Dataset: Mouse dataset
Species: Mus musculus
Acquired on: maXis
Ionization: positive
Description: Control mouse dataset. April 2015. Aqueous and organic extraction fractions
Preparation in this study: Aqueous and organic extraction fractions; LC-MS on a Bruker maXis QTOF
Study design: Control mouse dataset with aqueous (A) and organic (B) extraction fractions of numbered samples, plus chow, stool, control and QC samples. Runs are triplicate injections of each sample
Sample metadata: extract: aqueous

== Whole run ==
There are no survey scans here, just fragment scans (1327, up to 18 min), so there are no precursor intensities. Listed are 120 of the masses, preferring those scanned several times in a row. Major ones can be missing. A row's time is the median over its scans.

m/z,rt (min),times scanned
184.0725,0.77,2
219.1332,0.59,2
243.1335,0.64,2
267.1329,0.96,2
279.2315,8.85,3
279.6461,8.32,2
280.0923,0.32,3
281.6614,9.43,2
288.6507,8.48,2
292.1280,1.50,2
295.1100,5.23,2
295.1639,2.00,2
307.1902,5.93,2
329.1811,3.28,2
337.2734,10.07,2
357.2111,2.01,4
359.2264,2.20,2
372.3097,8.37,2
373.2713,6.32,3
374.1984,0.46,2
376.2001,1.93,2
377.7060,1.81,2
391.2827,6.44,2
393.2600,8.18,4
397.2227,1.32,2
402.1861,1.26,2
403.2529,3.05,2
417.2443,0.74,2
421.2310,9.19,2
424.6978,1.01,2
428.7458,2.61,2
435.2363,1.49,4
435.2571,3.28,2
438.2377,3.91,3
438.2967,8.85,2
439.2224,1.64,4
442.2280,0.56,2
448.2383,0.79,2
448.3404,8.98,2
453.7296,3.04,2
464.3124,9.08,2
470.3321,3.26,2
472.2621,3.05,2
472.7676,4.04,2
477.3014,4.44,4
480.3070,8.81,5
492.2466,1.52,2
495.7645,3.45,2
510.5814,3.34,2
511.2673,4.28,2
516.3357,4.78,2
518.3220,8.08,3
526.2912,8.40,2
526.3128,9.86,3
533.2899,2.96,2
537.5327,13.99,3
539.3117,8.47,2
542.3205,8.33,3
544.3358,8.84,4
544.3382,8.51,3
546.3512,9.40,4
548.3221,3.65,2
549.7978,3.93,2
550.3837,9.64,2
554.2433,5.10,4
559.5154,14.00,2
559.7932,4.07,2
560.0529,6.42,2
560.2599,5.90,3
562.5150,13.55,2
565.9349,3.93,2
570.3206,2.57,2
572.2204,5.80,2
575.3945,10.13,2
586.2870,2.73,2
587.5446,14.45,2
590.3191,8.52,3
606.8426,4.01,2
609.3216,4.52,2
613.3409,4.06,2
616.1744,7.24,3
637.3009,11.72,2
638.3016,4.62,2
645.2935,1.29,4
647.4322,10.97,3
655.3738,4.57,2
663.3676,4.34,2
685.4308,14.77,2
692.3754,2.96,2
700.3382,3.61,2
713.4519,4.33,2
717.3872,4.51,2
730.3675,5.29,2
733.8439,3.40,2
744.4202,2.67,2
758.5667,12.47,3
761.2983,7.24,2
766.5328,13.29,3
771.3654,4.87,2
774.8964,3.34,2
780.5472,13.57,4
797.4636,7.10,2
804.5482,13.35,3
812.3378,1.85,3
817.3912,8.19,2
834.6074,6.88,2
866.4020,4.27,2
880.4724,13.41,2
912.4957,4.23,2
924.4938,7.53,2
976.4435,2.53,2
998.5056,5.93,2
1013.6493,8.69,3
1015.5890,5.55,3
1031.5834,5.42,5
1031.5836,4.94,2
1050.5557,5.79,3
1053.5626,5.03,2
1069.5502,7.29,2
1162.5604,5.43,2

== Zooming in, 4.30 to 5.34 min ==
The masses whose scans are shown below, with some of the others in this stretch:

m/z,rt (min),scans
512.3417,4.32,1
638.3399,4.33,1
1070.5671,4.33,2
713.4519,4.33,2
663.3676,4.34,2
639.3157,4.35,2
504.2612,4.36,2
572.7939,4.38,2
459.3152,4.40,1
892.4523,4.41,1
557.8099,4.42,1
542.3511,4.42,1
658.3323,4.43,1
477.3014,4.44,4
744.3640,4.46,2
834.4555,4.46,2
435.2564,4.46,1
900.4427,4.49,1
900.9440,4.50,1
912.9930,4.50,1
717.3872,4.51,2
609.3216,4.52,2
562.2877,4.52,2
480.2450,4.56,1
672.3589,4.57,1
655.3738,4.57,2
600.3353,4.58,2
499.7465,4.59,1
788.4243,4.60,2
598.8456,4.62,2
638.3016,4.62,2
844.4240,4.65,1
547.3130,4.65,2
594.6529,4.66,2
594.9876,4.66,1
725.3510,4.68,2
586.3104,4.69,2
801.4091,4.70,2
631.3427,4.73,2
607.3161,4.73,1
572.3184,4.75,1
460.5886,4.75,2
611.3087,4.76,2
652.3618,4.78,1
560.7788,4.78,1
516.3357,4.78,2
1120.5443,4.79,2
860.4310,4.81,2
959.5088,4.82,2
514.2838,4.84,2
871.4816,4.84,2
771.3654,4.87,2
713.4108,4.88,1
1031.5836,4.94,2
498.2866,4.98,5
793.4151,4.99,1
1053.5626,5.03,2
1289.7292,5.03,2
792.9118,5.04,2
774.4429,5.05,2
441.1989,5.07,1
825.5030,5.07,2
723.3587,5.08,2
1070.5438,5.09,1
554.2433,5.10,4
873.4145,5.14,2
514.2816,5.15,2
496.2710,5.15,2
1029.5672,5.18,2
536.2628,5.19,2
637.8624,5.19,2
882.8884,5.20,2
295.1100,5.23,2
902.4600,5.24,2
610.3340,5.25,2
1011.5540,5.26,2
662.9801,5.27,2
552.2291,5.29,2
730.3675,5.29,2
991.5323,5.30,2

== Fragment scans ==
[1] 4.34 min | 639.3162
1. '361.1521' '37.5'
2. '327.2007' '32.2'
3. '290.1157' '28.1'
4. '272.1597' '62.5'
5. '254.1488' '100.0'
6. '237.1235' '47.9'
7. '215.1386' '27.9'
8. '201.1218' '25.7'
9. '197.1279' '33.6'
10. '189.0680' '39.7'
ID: Fragments: 272.1597 C12H22N3O4+, 254.1488 C12H20N3O3+. C29H47N6O8S+; most likely C29H46N6O8S as [M+H]+. No structure assigned. Estimated probability 0.87. Likely class: Carboxylic acids and derivatives.

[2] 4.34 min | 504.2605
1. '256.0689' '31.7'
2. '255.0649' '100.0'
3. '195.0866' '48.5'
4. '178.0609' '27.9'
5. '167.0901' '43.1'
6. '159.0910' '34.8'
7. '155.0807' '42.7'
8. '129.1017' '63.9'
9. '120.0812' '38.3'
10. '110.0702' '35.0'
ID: Unassigned.

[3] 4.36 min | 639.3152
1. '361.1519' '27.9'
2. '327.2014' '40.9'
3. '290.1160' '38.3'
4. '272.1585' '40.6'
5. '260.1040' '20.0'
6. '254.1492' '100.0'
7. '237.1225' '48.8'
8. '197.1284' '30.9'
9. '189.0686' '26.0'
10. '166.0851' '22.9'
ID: C29H47N6O8S+; most likely C29H46N6O8S as [M+H]+. No structure assigned. Estimated probability 0.87.

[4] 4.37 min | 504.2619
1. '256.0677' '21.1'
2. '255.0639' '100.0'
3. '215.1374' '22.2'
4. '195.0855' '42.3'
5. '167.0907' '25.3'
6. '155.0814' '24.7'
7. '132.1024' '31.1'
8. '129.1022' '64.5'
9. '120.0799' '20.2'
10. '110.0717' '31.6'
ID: No confident match or formula.

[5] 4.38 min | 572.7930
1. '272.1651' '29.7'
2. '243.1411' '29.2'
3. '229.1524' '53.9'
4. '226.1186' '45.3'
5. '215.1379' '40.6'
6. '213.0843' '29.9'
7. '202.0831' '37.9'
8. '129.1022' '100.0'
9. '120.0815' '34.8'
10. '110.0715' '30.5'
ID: No confident match or formula.

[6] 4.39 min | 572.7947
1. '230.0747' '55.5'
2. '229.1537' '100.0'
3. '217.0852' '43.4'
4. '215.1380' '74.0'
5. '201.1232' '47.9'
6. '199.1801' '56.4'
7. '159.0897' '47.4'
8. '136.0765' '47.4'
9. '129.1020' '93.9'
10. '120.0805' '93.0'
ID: By mass alone: 136.0765 C8H10NO+.

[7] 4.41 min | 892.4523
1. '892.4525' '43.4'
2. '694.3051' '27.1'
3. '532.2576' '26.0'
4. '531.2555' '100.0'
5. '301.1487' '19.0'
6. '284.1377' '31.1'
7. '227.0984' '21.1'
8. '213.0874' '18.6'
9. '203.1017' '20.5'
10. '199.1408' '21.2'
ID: C44H62N9O11+; most likely C44H61N9O11 as [M+H]+. No structure assigned. Estimated probability 0.76.
Ranked candidates for C44H61N9O11 [M+H]+: CC(C)C(N)C(=O)NC(C(=O)NC(Cc1ccc(O)cc1)C(=O)N1CCCC1C(=O)NC(Cc1c[nH]c2ccccc12)C(=O)NC(C(=O)NC(CCC(N)=O)C(=O)O)C(C)O)C(C)C: 0.44; CC(C)C(N)C(=O)NC(C(=O)NC(Cc1ccc(O)cc1)C(=O)N1CCCC1C(=O)NC(Cc1c[nH]c2ccccc12)C(=O)NC(C(=O)NC(CCC(=O)O)C(N)=O)C(C)O)C(C)C (in silico): 0.04; other: 0.52

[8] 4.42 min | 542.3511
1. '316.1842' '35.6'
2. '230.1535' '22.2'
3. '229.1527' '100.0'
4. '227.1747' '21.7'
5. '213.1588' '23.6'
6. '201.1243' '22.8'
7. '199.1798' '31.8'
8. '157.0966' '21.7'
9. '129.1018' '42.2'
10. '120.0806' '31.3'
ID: Not annotated.

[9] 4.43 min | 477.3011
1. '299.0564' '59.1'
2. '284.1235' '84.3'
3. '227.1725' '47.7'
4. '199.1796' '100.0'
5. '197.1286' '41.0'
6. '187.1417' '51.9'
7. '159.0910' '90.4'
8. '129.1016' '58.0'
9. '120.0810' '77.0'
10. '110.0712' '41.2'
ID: Not annotated.

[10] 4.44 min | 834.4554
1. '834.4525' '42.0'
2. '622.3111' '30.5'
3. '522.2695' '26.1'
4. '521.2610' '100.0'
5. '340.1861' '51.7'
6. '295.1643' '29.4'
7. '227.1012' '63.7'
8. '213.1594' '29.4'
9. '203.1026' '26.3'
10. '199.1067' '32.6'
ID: Tentative composition C40H64N7O12+. Estimated probability 0.65.

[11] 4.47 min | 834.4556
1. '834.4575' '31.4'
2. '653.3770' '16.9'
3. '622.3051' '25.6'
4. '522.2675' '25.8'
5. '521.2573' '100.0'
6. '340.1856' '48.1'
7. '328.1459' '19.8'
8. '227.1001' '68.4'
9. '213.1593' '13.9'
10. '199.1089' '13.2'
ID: Tentative composition C40H64N7O12+. Estimated probability 0.65.

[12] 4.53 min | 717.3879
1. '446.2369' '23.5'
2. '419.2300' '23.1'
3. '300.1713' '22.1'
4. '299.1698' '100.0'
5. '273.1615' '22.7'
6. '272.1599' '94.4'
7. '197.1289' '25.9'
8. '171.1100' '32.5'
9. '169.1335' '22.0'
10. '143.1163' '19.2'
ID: No annotation.

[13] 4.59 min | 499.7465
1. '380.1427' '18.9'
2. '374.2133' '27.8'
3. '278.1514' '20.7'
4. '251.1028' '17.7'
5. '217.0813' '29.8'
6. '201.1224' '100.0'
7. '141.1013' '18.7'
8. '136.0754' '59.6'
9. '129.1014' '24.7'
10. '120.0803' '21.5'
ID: Not annotated.

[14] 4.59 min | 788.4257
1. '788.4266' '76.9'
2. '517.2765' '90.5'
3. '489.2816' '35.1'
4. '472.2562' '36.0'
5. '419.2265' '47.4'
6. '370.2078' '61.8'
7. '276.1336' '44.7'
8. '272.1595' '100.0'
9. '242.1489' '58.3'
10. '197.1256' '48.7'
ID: Tentative composition C37H58N9O10+. Estimated probability 0.53.

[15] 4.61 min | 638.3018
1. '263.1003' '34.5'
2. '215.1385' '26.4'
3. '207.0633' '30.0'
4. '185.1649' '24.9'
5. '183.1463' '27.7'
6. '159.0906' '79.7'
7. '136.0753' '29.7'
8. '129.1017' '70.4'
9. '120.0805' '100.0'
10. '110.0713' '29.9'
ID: No annotation.

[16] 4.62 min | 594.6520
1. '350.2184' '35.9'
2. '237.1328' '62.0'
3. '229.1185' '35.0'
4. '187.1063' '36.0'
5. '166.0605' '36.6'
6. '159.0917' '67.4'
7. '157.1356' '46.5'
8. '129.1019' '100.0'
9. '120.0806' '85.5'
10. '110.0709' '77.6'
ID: No confident match or formula.

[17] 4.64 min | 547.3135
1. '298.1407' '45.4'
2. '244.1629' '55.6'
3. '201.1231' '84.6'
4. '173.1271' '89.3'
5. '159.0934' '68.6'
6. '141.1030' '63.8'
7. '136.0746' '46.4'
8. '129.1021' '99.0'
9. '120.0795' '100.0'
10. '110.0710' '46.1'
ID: By mass alone: 141.1030 C7H13N2O+.

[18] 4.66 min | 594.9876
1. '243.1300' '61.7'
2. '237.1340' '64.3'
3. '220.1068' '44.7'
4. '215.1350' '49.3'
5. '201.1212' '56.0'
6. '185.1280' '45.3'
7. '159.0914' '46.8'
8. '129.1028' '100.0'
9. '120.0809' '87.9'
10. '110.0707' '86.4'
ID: Unassigned.

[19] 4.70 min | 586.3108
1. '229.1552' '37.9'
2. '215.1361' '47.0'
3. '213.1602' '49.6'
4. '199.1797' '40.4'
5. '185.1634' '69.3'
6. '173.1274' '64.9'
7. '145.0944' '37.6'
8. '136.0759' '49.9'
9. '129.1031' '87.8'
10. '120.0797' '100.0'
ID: Not annotated.

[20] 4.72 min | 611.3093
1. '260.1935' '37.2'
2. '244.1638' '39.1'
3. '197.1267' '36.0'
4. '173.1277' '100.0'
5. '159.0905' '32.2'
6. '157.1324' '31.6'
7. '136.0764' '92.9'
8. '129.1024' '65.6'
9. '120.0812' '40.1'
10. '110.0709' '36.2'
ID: By mass alone: 136.0764 C8H10NO+.

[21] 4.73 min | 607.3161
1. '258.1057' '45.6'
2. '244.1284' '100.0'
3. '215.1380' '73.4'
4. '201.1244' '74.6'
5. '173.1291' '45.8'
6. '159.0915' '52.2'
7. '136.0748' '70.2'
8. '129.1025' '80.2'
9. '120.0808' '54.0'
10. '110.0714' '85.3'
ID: Unassigned.

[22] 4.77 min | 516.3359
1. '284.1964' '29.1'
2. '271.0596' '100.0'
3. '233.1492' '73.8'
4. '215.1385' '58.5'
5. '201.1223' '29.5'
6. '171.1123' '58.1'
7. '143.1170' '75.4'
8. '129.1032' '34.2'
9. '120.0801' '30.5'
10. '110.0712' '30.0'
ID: Tentative composition C24H46N5O7+. This scan alone may not settle the call. Estimated probability 0.78.

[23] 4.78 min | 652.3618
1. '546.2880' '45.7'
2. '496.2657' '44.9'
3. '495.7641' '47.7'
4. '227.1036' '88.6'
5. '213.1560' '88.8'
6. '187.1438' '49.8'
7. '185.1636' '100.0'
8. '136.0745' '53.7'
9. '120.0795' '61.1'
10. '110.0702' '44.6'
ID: Not annotated.

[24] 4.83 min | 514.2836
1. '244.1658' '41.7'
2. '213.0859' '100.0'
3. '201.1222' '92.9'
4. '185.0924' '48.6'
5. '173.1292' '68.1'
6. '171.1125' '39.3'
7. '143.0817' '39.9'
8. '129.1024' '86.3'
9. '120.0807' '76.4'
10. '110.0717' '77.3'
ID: Tentative composition C26H44NO7S+. The call may need more than this one scan. Some main peaks are unassigned, so the spectrum may be mixed.

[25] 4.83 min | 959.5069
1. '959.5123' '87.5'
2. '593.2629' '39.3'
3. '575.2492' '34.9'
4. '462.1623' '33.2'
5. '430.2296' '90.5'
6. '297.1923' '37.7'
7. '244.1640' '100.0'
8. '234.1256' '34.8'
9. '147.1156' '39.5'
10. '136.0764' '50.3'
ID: By mass alone: 136.0764 C8H10NO+.

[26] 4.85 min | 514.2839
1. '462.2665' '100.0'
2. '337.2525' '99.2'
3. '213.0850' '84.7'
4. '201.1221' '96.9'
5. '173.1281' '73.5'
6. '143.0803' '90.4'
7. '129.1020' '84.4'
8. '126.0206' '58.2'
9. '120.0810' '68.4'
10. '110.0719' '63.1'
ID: Not annotated.

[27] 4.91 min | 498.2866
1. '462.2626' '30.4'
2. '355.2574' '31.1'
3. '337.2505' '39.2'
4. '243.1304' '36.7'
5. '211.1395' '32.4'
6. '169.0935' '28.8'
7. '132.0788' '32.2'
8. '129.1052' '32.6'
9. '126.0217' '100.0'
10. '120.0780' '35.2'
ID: Tentative composition C26H44NO6S+. Estimated probability 0.86.

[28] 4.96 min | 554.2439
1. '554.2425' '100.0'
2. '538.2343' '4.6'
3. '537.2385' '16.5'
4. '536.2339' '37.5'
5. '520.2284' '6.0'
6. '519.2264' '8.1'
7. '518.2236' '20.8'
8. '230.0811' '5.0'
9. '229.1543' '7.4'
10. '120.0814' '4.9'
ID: Formula candidates: C27H35F3N3O6+ 0.11. Neutral losses: H2O to 536.2339, 2 H2O to 518.2236.

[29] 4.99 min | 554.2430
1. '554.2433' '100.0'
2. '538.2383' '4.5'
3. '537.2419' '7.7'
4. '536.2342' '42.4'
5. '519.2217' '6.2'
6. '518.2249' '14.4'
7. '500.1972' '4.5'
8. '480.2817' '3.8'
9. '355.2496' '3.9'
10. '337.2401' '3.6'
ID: Formula candidates: C30H37FN3O4S+ 0.10. Neutral losses: H2O to 536.2342, 2 H2O to 518.2249.

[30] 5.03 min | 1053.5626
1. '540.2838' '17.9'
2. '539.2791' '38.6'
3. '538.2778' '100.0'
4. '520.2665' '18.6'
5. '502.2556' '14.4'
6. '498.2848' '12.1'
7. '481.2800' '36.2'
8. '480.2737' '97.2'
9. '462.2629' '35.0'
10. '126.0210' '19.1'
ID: The ion is C52H90N2NaO14S2+. Estimated probability 1.00.

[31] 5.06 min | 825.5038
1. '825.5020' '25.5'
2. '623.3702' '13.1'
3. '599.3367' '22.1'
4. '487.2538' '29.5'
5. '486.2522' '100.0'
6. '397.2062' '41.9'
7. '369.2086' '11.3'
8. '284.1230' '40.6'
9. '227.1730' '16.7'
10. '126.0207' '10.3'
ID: Tentative composition C39H69N8O11+. Estimated probability 0.76.

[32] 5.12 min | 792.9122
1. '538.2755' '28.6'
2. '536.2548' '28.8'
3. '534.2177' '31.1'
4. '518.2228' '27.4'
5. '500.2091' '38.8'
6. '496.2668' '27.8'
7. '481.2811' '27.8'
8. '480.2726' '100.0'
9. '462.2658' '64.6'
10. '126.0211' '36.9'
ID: No confident match or formula.

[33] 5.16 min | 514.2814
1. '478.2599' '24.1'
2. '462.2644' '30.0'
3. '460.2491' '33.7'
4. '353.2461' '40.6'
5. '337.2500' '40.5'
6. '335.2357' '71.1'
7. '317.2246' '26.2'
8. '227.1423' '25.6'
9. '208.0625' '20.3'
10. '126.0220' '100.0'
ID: Assigned product ions: 353.2461 C24H33O2+, 337.2500 C24H33O+, 335.2357 C24H31O+, 126.0220 C2H8NO3S+. The ion is C26H44NO7S+. Estimated probability 0.99.

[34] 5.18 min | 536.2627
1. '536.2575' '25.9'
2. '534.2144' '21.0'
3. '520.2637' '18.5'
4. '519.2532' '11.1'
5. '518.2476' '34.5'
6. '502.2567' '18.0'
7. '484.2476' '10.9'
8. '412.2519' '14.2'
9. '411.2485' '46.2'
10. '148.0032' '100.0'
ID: C26H43NNaO7S+; most likely C26H43NO7S as [M+Na]+. No structure assigned. Estimated probability 0.96.
Ranked candidates for C26H43NO7S [M+Na]+: CC(CCC(=O)NCCS(=O)(=O)O)C1CCC2C3C(OO)C=C4CC(O)CCC4(C)C3CCC12C (in silico): 0.07; CC(CCC(=O)NCCS(=O)(=O)O)C1C=CC2C3C(O)C(O)C4CC(O)CCC4(C)C3CCC12C (in silico): 0.04; CC(CCC(=O)NCCS(=O)(=O)O)C1CCC2C3C(O)C=C4CC(O)CCC4(C)C3CC(O)C12C (in silico): 0.04; other: 0.85

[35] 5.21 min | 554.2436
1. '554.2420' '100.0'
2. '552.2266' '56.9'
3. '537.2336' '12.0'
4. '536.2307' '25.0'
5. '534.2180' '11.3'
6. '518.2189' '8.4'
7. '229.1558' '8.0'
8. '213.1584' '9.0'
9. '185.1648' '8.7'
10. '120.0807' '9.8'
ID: Neutral losses: H2O to 536.2307.

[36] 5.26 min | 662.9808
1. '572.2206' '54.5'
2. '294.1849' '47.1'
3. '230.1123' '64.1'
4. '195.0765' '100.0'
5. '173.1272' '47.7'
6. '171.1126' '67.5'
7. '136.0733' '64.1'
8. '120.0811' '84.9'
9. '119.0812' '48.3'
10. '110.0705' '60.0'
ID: No confident match or formula.

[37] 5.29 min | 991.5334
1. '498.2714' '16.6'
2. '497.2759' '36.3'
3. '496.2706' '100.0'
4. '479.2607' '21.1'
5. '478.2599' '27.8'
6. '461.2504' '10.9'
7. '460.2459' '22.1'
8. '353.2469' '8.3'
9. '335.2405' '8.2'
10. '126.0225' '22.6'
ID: Tentative composition C52H83N2O12S2+. This ion alone may not settle the call. Estimated probability 0.89.

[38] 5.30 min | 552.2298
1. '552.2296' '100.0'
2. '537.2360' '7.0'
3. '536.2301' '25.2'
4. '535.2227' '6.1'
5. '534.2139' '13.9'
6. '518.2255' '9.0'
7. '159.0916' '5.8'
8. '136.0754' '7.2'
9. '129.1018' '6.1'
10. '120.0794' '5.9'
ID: Tentative composition C24H34N5O10+. The call may need more than this one scan. Estimated probability 0.56.
Ranked candidates for C24H33N5O10 [M+H]+: CC(NC(=O)C(N)CC(=O)O)C(=O)NC(Cc1ccc(O)cc1)C(=O)N1CCCC1C(=O)NC(CO)C(=O)O: 0.29; other: 0.71

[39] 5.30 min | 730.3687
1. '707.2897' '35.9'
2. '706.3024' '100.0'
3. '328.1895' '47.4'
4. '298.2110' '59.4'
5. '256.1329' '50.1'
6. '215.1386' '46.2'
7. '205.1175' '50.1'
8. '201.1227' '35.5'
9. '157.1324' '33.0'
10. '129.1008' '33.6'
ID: Unassigned.

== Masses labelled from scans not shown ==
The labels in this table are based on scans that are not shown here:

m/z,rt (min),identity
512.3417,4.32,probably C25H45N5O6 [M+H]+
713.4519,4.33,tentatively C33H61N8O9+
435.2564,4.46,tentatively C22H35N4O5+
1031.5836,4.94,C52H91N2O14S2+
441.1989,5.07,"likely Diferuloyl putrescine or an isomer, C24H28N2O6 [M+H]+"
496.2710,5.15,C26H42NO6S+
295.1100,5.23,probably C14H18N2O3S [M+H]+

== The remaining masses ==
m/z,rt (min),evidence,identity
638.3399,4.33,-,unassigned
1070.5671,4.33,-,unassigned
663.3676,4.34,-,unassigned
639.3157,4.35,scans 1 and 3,probably C29H46N6O8S [M+H]+
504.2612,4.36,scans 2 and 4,unassigned
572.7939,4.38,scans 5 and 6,unassigned
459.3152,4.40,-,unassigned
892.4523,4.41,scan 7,probably C44H61N9O11 [M+H]+
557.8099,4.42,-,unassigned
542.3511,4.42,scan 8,unassigned
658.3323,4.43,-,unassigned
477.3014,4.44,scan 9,unassigned
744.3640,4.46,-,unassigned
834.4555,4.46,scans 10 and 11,tentatively C40H64N7O12+
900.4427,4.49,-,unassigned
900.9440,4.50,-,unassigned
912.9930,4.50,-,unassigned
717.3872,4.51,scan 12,unassigned
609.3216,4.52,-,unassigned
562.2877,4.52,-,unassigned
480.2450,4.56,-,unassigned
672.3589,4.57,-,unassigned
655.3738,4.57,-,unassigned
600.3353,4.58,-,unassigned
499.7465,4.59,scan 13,unassigned
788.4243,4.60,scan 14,tentatively C37H58N9O10+
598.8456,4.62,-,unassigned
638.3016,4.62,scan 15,unassigned
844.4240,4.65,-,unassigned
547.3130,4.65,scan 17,unassigned
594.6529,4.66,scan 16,unassigned
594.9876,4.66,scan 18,unassigned
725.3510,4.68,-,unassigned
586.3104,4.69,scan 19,unassigned
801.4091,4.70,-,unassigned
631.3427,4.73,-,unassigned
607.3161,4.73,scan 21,unassigned
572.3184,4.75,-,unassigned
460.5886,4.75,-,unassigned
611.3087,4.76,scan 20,unassigned
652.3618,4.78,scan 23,unassigned
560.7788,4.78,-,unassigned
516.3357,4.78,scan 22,tentatively C24H46N5O7+
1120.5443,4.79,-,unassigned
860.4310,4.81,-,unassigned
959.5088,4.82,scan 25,unassigned
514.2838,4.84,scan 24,tentatively C26H44NO7S+ (the spectrum may be mixed)
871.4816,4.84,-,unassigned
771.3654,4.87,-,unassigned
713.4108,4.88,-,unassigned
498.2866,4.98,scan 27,tentatively C26H44NO6S+
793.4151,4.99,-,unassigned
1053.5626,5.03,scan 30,C52H90N2NaO14S2+
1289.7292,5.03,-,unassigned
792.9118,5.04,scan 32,unassigned
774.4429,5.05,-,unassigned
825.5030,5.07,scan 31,tentatively C39H69N8O11+
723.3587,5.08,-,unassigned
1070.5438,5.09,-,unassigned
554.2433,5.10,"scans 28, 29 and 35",unassigned
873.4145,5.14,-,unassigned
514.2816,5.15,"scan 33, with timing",probably [M+H]+ of the molecule that gives 536.2628 (C26H43NO7S)
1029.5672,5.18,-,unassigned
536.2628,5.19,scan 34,probably C26H43NO7S [M+Na]+
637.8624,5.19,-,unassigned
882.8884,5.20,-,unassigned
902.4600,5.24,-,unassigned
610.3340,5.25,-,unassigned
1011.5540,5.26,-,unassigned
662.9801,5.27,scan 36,unassigned
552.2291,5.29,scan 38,tentatively C24H34N5O10+
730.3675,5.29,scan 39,unassigned
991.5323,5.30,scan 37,tentatively C52H83N2O12S2+

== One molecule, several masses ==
- At 5.19 min, 2 masses probably come from one molecule, C26H43NO7S: 536.2628 [M+Na]+ and 514.2816 [M+H]+.